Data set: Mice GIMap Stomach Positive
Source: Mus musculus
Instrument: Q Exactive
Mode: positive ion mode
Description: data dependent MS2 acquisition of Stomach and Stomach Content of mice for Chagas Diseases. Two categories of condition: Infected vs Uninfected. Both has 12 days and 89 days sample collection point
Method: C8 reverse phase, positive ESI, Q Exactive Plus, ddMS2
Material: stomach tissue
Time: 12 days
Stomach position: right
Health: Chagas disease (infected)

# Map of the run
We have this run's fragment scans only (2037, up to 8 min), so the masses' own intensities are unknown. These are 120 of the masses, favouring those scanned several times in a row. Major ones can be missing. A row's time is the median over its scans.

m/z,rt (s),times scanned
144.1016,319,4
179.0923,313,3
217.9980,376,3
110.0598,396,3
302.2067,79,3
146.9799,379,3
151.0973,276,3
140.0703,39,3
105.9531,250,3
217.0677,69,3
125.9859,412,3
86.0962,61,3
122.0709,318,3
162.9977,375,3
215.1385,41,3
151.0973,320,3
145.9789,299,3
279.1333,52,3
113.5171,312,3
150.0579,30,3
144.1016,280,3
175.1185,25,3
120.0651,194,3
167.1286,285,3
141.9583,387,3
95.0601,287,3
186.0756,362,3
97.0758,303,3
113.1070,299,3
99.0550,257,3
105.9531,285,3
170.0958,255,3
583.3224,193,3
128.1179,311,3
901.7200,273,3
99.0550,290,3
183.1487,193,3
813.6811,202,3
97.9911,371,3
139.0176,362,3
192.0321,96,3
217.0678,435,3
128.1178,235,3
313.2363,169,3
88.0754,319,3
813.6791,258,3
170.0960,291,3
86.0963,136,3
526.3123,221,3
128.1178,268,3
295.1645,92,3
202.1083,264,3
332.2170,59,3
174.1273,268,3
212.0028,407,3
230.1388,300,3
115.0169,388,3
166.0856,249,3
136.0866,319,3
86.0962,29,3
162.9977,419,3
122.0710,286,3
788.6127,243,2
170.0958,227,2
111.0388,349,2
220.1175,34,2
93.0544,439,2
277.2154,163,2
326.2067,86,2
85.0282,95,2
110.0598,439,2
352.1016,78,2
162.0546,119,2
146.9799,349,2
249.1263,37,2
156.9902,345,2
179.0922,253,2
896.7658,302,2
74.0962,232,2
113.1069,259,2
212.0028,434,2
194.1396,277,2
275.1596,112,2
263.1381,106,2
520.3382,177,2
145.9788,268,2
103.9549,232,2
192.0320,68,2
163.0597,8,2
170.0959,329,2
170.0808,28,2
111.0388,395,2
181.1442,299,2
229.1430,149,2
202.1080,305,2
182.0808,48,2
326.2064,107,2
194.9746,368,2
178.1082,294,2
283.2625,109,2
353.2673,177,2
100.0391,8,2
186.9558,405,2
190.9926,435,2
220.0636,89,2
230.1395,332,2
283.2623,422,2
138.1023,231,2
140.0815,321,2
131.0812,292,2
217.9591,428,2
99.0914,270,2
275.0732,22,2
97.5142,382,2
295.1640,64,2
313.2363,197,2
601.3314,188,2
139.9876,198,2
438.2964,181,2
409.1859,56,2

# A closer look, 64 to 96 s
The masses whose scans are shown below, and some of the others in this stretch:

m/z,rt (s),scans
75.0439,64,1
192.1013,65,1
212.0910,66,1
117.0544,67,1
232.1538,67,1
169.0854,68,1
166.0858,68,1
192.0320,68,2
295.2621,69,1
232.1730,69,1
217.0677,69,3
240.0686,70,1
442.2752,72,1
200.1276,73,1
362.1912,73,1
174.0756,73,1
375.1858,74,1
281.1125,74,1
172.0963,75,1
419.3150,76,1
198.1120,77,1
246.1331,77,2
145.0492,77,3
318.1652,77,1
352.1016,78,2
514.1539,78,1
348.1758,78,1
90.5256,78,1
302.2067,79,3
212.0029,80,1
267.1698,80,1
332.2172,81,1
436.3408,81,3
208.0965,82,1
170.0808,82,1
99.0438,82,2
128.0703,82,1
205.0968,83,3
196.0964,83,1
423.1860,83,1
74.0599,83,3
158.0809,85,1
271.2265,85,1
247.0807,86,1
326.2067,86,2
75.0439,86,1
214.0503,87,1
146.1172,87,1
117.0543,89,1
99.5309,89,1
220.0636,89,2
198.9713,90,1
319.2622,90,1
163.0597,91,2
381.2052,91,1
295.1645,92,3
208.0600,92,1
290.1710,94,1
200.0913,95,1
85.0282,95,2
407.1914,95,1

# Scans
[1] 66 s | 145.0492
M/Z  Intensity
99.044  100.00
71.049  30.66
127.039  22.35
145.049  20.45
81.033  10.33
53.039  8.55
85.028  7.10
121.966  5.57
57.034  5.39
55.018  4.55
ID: Composition C6H9O4+; not identified further. Possibly formed in the source. Estimated probability 1.00.
Fragment ions:
  m/z 53.039 C4H5+
  m/z 55.018 C3H3O+
  m/z 57.034 C3H5O+
  m/z 71.049 C4H7O+
  m/z 81.033 C5H5O+
  m/z 85.028 C4H5O2+
  m/z 99.044 C5H7O2+
  m/z 127.039 C6H7O3+
  m/z 145.049 C6H9O4+ (precursor)

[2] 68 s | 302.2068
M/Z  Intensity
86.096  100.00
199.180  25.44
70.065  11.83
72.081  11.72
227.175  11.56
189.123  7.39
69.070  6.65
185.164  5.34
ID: Likely formula C14H27N3O4 ([M+H]+, ion C14H28N3O4+). Estimated probability 0.97.
Fragment ions:
  m/z 69.070 C5H9+
  m/z 70.065 C4H8N+
  m/z 72.081 C4H10N+
  m/z 86.096 C5H12N+
  m/z 185.164 C10H21N2O+
  m/z 189.123 C8H17N2O3+
  m/z 199.180 C11H23N2O+
  m/z 227.175 C12H23N2O2+

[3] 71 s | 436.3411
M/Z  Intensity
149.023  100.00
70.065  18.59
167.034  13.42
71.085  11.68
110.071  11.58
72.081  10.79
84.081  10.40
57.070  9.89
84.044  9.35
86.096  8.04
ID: Likely formula C26H42O4 ([M+NH4]+, ion C26H46NO4+). Estimated probability 0.99. Likely class: Benzene and substituted derivatives.
Fragment ions:
  m/z 57.070 C4H9+
  m/z 71.085 C5H11+
  m/z 149.023 C8H5O3+
  m/z 167.034 C8H7O4+

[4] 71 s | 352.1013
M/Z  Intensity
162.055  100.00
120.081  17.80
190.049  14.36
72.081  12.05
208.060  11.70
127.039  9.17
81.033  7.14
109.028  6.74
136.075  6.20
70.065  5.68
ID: Composition C16H18NO8+; not identified further. Estimated probability 0.99.
Fragment ions:
  m/z 70.065 C4H8N+
  m/z 72.081 C4H10N+
  m/z 81.033 C5H5O+
  m/z 109.028 C6H5O2+
  m/z 120.081 C8H10N+
  m/z 127.039 C6H7O3+
  m/z 136.075 C8H10NO+
  m/z 162.055 C9H8NO2+
  m/z 190.049 C10H8NO3+
  m/z 208.060 C10H10NO4+

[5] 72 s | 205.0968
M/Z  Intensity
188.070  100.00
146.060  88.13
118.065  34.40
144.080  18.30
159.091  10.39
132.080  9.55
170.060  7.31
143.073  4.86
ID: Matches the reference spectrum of Tryptophan. Formula C11H12N2O2, ion [M+H]+, structure NC(Cc1c[nH]c2ccccc12)C(=O)O. (Indoles and derivatives).
Fragment ions:
  m/z 118.065 C8H8N+
  m/z 132.080 C9H10N+
  m/z 144.080 C10H10N+
  m/z 146.060 C9H8NO+
  m/z 159.091 C10H11N2+ tryptophan immonium
  m/z 170.060 C11H8NO+
  m/z 188.070 C11H10NO2+

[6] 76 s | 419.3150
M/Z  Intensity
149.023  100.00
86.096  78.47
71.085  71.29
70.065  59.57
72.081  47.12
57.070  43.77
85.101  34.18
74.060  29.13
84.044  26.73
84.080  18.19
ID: By mass alone: 86.096 C5H12N+, 85.101 C6H13+, 84.080 C5H10N+, 84.044 C4H6NO+, 74.060 C3H8NO+, 72.081 C4H10N+, 71.085 C5H11+, 70.065 C4H8N+, 57.070 C4H9+. Commonly read as 86.096 (leucine or isoleucine immonium), 84.080 (lysine or pipecolate immonium), 84.044 (glutamate or glutamine fragment), though other structures fit.

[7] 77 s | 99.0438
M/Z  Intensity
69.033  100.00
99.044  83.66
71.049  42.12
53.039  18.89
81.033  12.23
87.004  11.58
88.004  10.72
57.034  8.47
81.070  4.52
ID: Composition C5H7O2+; not identified further. Estimated probability 1.00.
Fragment ions:
  m/z 53.039 C4H5+
  m/z 57.034 C3H5O+
  m/z 69.033 C4H5O+
  m/z 71.049 C4H7O+
  m/z 81.033 C5H5O+
  m/z 99.044 C5H7O2+ (precursor)

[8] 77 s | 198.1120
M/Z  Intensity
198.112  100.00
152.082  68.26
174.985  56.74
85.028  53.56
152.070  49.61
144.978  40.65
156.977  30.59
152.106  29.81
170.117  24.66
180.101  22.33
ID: Losses from the precursor: H2O to 180.101, CO to 170.117, CH2O2 to 152.106, C2H6O to 152.070. By mass alone: 170.117 C9H16NO2+, 152.106 C9H14NO+, 152.082 C7H10N3O+, 152.070 C8H10NO2+, 85.028 C4H5O2+.

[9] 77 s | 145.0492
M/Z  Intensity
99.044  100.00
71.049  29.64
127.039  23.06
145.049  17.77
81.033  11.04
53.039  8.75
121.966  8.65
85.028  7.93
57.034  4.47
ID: Composition C6H9O4+; not identified further. Possibly formed in the source. Estimated probability 1.00.
Fragment ions:
  m/z 53.039 C4H5+
  m/z 57.034 C3H5O+
  m/z 71.049 C4H7O+
  m/z 81.033 C5H5O+
  m/z 85.028 C4H5O2+
  m/z 99.044 C5H7O2+
  m/z 127.039 C6H7O3+
  m/z 145.049 C6H9O4+ (precursor)

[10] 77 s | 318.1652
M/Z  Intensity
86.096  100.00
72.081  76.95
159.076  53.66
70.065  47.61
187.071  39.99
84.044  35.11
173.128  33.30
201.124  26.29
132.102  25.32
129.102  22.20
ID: Likely formula C13H23N3O6 ([M+H]+, ion C13H24N3O6+). Estimated probability 0.95.
Fragment ions:
  m/z 70.065 C4H8N+
  m/z 72.081 C4H10N+
  m/z 84.044 C4H6NO+
  m/z 86.096 C5H12N+
  m/z 129.102 C6H13N2O+
  m/z 132.102 C6H14NO2+
  m/z 159.076 C6H11N2O3+
  m/z 173.128 C8H17N2O2+
  m/z 187.071 C7H11N2O4+
  m/z 201.124 C9H17N2O3+

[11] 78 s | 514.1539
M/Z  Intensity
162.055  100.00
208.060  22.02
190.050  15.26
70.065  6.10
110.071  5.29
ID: Composition C22H28NO13+; not identified further. Estimated probability 0.97.
Fragment ions:
  m/z 70.065 C4H8N+
  m/z 162.055 C9H8NO2+
  m/z 190.050 C10H8NO3+
  m/z 208.060 C10H10NO4+

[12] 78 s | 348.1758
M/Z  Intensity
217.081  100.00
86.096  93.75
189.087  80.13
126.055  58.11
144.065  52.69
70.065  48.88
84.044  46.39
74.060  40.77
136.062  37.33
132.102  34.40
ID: Likely formula C14H25N3O7 ([M+H]+, ion C14H26N3O7+). Estimated probability 0.96.
Fragment ions:
  m/z 70.065 C4H8N+
  m/z 74.060 C3H8NO+
  m/z 84.044 C4H6NO+
  m/z 86.096 C5H12N+
  m/z 126.055 C6H8NO2+
  m/z 132.102 C6H14NO2+
  m/z 144.065 C6H10NO3+
  m/z 189.087 C7H13N2O4+
  m/z 217.081 C8H13N2O5+

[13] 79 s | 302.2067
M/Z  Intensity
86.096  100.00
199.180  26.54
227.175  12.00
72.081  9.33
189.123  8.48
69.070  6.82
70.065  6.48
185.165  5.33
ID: Likely formula C14H27N3O4 ([M+H]+, ion C14H28N3O4+). Estimated probability 0.97.
Fragment ions:
  m/z 69.070 C5H9+
  m/z 70.065 C4H8N+
  m/z 72.081 C4H10N+
  m/z 86.096 C5H12N+
  m/z 185.165 C10H21N2O+
  m/z 189.123 C8H17N2O3+
  m/z 199.180 C11H23N2O+
  m/z 227.175 C12H23N2O2+

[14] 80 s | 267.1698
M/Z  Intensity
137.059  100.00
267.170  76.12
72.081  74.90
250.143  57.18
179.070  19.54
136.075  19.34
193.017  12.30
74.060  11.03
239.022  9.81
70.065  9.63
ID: Composition C14H23N2O3+; not identified further. Estimated probability 1.00. Likely class: Phenols.
Fragment ions:
  m/z 70.065 C4H8N+
  m/z 72.081 C4H10N+
  m/z 74.060 C3H8NO+
  m/z 136.075 C8H10NO+
  m/z 137.059 C8H9O2+
  m/z 179.070 C10H11O3+
  m/z 250.143 C14H20NO3+
  m/z 267.170 C14H23N2O3+ (precursor)

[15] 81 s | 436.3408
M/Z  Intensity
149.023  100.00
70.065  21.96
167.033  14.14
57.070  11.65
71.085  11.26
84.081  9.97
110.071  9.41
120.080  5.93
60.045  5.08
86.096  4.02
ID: Composition C26H46NO4+; not identified further. Estimated probability 0.99. Likely class: Benzene and substituted derivatives.
Fragment ions:
  m/z 57.070 C4H9+
  m/z 71.085 C5H11+
  m/z 149.023 C8H5O3+
  m/z 167.033 C8H7O4+

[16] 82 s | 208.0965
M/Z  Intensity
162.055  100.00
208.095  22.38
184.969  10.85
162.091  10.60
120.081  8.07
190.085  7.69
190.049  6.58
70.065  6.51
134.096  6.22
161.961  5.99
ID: Tentative composition C11H14NO3+. Estimated probability 0.79.
Fragment ions:
  m/z 70.065 C4H8N+
  m/z 120.081 C8H10N+
  m/z 134.096 C9H12N+
  m/z 162.055 C9H8NO2+
  m/z 162.091 C10H12NO+
  m/z 190.085 C11H12NO2+
  m/z 208.095 C11H14NO3+ (precursor)

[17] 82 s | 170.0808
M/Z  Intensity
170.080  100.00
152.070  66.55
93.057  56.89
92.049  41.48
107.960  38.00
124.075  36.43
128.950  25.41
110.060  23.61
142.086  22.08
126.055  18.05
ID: Composition C8H12NO3+; not identified further. Estimated probability 0.93.
Fragment ions:
  m/z 92.049 C6H6N+
  m/z 93.057 C6H7N+•
  m/z 110.060 C6H8NO+
  m/z 124.075 C7H10NO+
  m/z 126.055 C6H8NO2+
  m/z 142.086 C7H12NO2+
  m/z 152.070 C8H10NO2+
  m/z 170.080 C8H12NO3+ (precursor)

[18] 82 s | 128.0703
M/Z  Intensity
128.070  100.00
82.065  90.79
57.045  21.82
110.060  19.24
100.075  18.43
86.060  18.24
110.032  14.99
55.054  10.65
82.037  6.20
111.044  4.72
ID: Composition C6H10NO2+; not identified further. Estimated probability 1.00.
Fragment ions:
  m/z 55.054 C4H7+
  m/z 82.065 C5H8N+
  m/z 86.060 C4H8NO+
  m/z 100.075 C5H10NO+
  m/z 110.060 C6H8NO+
  m/z 111.044 C6H7O2+
  m/z 128.070 C6H10NO2+ (precursor)

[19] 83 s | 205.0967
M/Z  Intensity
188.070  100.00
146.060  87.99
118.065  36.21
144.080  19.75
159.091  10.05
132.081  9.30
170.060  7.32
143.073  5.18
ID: Level 2: Tryptophan | C11H12N2O2 | [M+H]+ | NC(Cc1c[nH]c2ccccc12)C(=O)O. (Organoheterocyclic compounds / Indoles and derivatives).
Fragment ions:
  m/z 118.065 C8H8N+
  m/z 132.081 C9H10N+
  m/z 144.080 C10H10N+
  m/z 146.060 C9H8NO+
  m/z 159.091 C10H11N2+ tryptophan immonium
  m/z 170.060 C11H8NO+
  m/z 188.070 C11H10NO2+

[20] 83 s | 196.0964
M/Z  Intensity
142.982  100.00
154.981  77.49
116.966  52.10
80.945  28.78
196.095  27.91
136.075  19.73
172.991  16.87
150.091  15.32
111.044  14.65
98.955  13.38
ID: Composition C10H14NO3+; not identified further. Some main peaks are unassigned, so the spectrum may be mixed.

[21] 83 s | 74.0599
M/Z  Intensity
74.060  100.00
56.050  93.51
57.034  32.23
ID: Tentatively Aminoacetone, CC(=O)CN (C3H7NO, [M+H]+). Estimated probability 0.52.
Fragment ions:
  m/z 56.050 C3H6N+
  m/z 57.034 C3H5O+
  m/z 74.060 C3H8NO+ (precursor)
Chance of each structure for C3H7NO [M+H]+:
  Aminoacetone, CC(=O)CN (0.52)
  not listed (0.48)

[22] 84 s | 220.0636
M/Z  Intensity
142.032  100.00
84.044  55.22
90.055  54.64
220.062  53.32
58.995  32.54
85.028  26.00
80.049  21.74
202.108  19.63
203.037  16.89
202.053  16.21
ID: Tentative composition C8H14NO4S+. Estimated probability 0.89. Likely class: Carboxylic acids and derivatives.
Fragment ions:
  m/z 58.995 C2H3S+
  m/z 80.049 C5H6N+
  m/z 84.044 C4H6NO+
  m/z 85.028 C4H5O2+
  m/z 90.055 C3H8NO2+
  m/z 142.032 C6H8NOS+
  m/z 202.053 C8H12NO3S+
  m/z 203.037 C8H11O4S+
  m/z 220.062 C8H14NO4S+ (precursor)
Chance of each structure for C8H13NO4S [M+H]+:
  COC(=O)C1CSC(CCC(=O)O)N1 (in silico) (0.15)
  not listed (0.85)

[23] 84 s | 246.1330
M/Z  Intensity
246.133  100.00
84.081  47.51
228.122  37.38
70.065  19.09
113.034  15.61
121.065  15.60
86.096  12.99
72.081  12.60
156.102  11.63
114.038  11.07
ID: Tentative composition C11H20NO5+. Estimated probability 0.89.
Fragment ions:
  m/z 70.065 C4H8N+
  m/z 72.081 C4H10N+
  m/z 84.081 C5H10N+
  m/z 86.096 C5H12N+
  m/z 121.065 C8H9O+
  m/z 156.102 C8H14NO2+
  m/z 228.122 C11H18NO4+
  m/z 246.133 C11H20NO5+ (precursor)

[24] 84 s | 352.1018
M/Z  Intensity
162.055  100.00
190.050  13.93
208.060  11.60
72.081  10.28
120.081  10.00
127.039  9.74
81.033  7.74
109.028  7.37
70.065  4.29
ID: Composition C16H18NO8+; not identified further. Estimated probability 0.99.
Fragment ions:
  m/z 70.065 C4H8N+
  m/z 72.081 C4H10N+
  m/z 81.033 C5H5O+
  m/z 109.028 C6H5O2+
  m/z 120.081 C8H10N+
  m/z 127.039 C6H7O3+
  m/z 162.055 C9H8NO2+
  m/z 190.050 C10H8NO3+
  m/z 208.060 C10H10NO4+

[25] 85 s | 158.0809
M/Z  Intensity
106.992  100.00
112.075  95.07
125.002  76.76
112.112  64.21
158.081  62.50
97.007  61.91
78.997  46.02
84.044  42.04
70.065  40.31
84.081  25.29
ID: Composition C7H12NO3+; not identified further.

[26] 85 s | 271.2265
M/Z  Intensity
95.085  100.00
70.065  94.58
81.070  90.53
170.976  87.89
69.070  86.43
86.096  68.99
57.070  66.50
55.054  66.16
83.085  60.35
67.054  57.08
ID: By mass alone: 95.085 C7H11+, 83.085 C6H11+, 81.070 C6H9+, 70.065 C4H8N+, 69.070 C5H9+, 67.054 C5H7+, 57.070 C4H9+, 55.054 C4H7+. Commonly read as 70.065 (proline immonium), though other structures fit.

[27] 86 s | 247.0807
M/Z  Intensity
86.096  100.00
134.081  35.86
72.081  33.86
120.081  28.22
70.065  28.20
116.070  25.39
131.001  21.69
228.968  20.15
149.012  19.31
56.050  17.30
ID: By mass alone: 120.081 C8H10N+, 116.070 C5H10NO2+, 72.081 C4H10N+, 70.065 C4H8N+, 56.050 C3H6N+. Commonly read as 120.081 (phenylalanine immonium), 70.065 (proline immonium), though other structures fit.

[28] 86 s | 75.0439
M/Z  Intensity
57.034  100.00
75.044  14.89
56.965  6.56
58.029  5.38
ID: Likely formula C3H6O2 ([M+H]+, ion C3H7O2+). Estimated probability 0.98.
Fragment ions:
  m/z 57.034 C3H5O+
  m/z 75.044 C3H7O2+ (precursor)
Chance of each structure:
  propionate, CCC(=O)O as [M+H]+ (0.21)
  Reuterin, O=CCCO as [M+H]+ (0.13)
  Hydroxyacetone, CC(=O)CO as [M+H]+ (0.11)
  Glycerol, OCC(O)CO as [M+H-H2O]+ (0.05)
  not listed (0.50)

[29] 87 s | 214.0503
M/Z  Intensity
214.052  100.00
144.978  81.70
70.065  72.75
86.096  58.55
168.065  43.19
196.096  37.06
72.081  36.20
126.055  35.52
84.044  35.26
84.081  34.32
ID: Composition C7H13NNaO3S+; not identified further. Estimated probability 0.98. Likely class: Carboxylic acids and derivatives. Another ion of the same compound would help confirm this.
Fragment ions:
  m/z 70.065 C4H8N+
  m/z 72.081 C4H10N+
  m/z 84.044 C4H6NO+
  m/z 84.081 C5H10N+
  m/z 86.096 C5H12N+
  m/z 126.055 C6H8NO2+
  m/z 214.052 C7H13NNaO3S+ (precursor)

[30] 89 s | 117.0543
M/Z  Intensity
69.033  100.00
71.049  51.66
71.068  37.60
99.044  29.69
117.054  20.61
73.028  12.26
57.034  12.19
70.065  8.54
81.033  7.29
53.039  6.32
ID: Likely formula C5H8O3 ([M+H]+, ion C5H9O3+). Estimated probability 0.88.
Fragment ions:
  m/z 53.039 C4H5+
  m/z 57.034 C3H5O+
  m/z 69.033 C4H5O+
  m/z 71.049 C4H7O+
  m/z 73.028 C3H5O2+
  m/z 81.033 C5H5O+
  m/z 99.044 C5H7O2+
  m/z 117.054 C5H9O3+ (precursor)
Chance of each structure:
  3,7-dioxabicyclo[4.1.0]heptan-5-ol, OC1COCC2OC12 as [M+H]+ (0.05)
  2,5-Anhydro-xylitol, OCC1OCC(O)C1O as [M+H-H2O]+ (0.04)
  2-(hydroxymethyl)-2,3-dihydrofuran-3-ol, OCC1OC=CC1O as [M+H]+ (0.04)
  2,6-dioxabicyclo[3.2.0]heptan-4-ol, OC1COC2COC12 as [M+H]+ (0.03)
  not listed (0.84)

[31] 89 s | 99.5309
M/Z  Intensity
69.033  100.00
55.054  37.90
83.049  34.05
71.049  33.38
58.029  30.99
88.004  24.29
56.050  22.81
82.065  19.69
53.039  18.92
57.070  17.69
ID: Unassigned.

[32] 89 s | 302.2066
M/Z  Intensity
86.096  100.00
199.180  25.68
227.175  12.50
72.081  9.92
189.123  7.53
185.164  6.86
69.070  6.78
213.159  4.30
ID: Likely formula C14H27N3O4 ([M+H]+, ion C14H28N3O4+). Estimated probability 0.97.
Fragment ions:
  m/z 69.070 C5H9+
  m/z 72.081 C4H10N+
  m/z 86.096 C5H12N+
  m/z 185.164 C10H21N2O+
  m/z 189.123 C8H17N2O3+
  m/z 199.180 C11H23N2O+
  m/z 213.159 C11H21N2O2+
  m/z 227.175 C12H23N2O2+

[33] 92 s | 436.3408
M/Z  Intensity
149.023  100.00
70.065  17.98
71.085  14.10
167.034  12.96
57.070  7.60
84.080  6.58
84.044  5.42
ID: Likely formula C26H42O4 ([M+NH4]+, ion C26H46NO4+). Estimated probability 0.99. Likely class: Benzene and substituted derivatives.
Fragment ions:
  m/z 57.070 C4H9+
  m/z 71.085 C5H11+
  m/z 149.023 C8H5O3+
  m/z 167.034 C8H7O4+

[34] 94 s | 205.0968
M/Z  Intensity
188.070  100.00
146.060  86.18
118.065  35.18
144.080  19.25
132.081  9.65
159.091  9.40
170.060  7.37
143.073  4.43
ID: C11H12N2O2, seen as [M+H]+. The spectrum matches Tryptophan, NC(Cc1c[nH]c2ccccc12)C(=O)O (MSI level 2). Regioisomers cannot be ruled out by MS2. Compound class: Organoheterocyclic compounds / Indoles and derivatives.
Fragment ions:
  m/z 118.065 C8H8N+
  m/z 132.081 C9H10N+
  m/z 144.080 C10H10N+
  m/z 146.060 C9H8NO+
  m/z 159.091 C10H11N2+ tryptophan immonium
  m/z 170.060 C11H8NO+
  m/z 188.070 C11H10NO2+

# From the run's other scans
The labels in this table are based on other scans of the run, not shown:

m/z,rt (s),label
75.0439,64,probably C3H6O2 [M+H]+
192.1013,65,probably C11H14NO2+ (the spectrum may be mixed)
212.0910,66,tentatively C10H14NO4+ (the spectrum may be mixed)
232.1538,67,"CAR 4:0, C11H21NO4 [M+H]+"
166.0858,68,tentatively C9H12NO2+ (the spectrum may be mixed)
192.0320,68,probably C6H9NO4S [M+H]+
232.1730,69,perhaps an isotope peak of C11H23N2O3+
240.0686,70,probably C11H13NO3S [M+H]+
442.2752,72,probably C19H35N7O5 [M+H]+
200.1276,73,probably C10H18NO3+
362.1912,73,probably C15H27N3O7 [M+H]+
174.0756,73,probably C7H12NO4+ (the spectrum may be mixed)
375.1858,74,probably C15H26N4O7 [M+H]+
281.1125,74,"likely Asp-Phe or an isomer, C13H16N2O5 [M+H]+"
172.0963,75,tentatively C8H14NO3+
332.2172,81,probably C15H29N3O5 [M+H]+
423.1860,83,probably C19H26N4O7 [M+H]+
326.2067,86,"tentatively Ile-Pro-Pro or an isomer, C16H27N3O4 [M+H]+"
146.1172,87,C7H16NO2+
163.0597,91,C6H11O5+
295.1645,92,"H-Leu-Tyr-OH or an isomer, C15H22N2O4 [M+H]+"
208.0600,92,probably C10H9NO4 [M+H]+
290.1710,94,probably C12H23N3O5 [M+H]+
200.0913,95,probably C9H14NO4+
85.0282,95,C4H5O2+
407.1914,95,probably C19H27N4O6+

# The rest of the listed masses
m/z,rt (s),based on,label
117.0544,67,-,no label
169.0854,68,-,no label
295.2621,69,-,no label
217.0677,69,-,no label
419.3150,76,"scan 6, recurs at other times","no label (perhaps background, or a peak's tail)"
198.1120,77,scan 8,no label
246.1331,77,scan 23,tentatively C11H20NO5+
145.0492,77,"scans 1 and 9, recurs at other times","C6H9O4+ (perhaps background, or a peak's tail)"
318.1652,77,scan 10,probably C13H23N3O6 [M+H]+
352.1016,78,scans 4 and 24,C16H18NO8+
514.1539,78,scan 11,C22H28NO13+
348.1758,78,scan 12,probably C14H25N3O7 [M+H]+
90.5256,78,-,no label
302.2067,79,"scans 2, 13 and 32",probably C14H27N3O4 [M+H]+
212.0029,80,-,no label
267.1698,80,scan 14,C14H23N2O3+
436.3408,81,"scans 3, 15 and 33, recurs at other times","probably C26H42O4 [M+NH4]+ (perhaps background, or a peak's tail)"
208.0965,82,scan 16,tentatively C11H14NO3+
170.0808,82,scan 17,C8H12NO3+
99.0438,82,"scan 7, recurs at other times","C5H7O2+ (perhaps background, or a peak's tail)"
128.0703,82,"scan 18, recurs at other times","C6H10NO2+ (perhaps background, or a peak's tail)"
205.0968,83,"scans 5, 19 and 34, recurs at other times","putatively Tryptophan, C11H12N2O2 [M+H]+ (perhaps background, or a peak's tail)"
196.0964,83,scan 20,probably C10H14NO3+ (the spectrum may be mixed)
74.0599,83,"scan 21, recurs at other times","tentatively Aminoacetone, C3H7NO [M+H]+ (perhaps background, or a peak's tail)"
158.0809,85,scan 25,probably C7H12NO3+
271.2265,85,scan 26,no label
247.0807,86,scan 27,no label
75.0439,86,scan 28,probably C3H6O2 [M+H]+
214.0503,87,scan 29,probably C7H13NNaO3S+
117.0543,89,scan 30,probably C5H8O3 [M+H]+
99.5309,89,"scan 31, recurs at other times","no label (perhaps background, or a peak's tail)"
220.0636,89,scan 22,tentatively C8H14NO4S+
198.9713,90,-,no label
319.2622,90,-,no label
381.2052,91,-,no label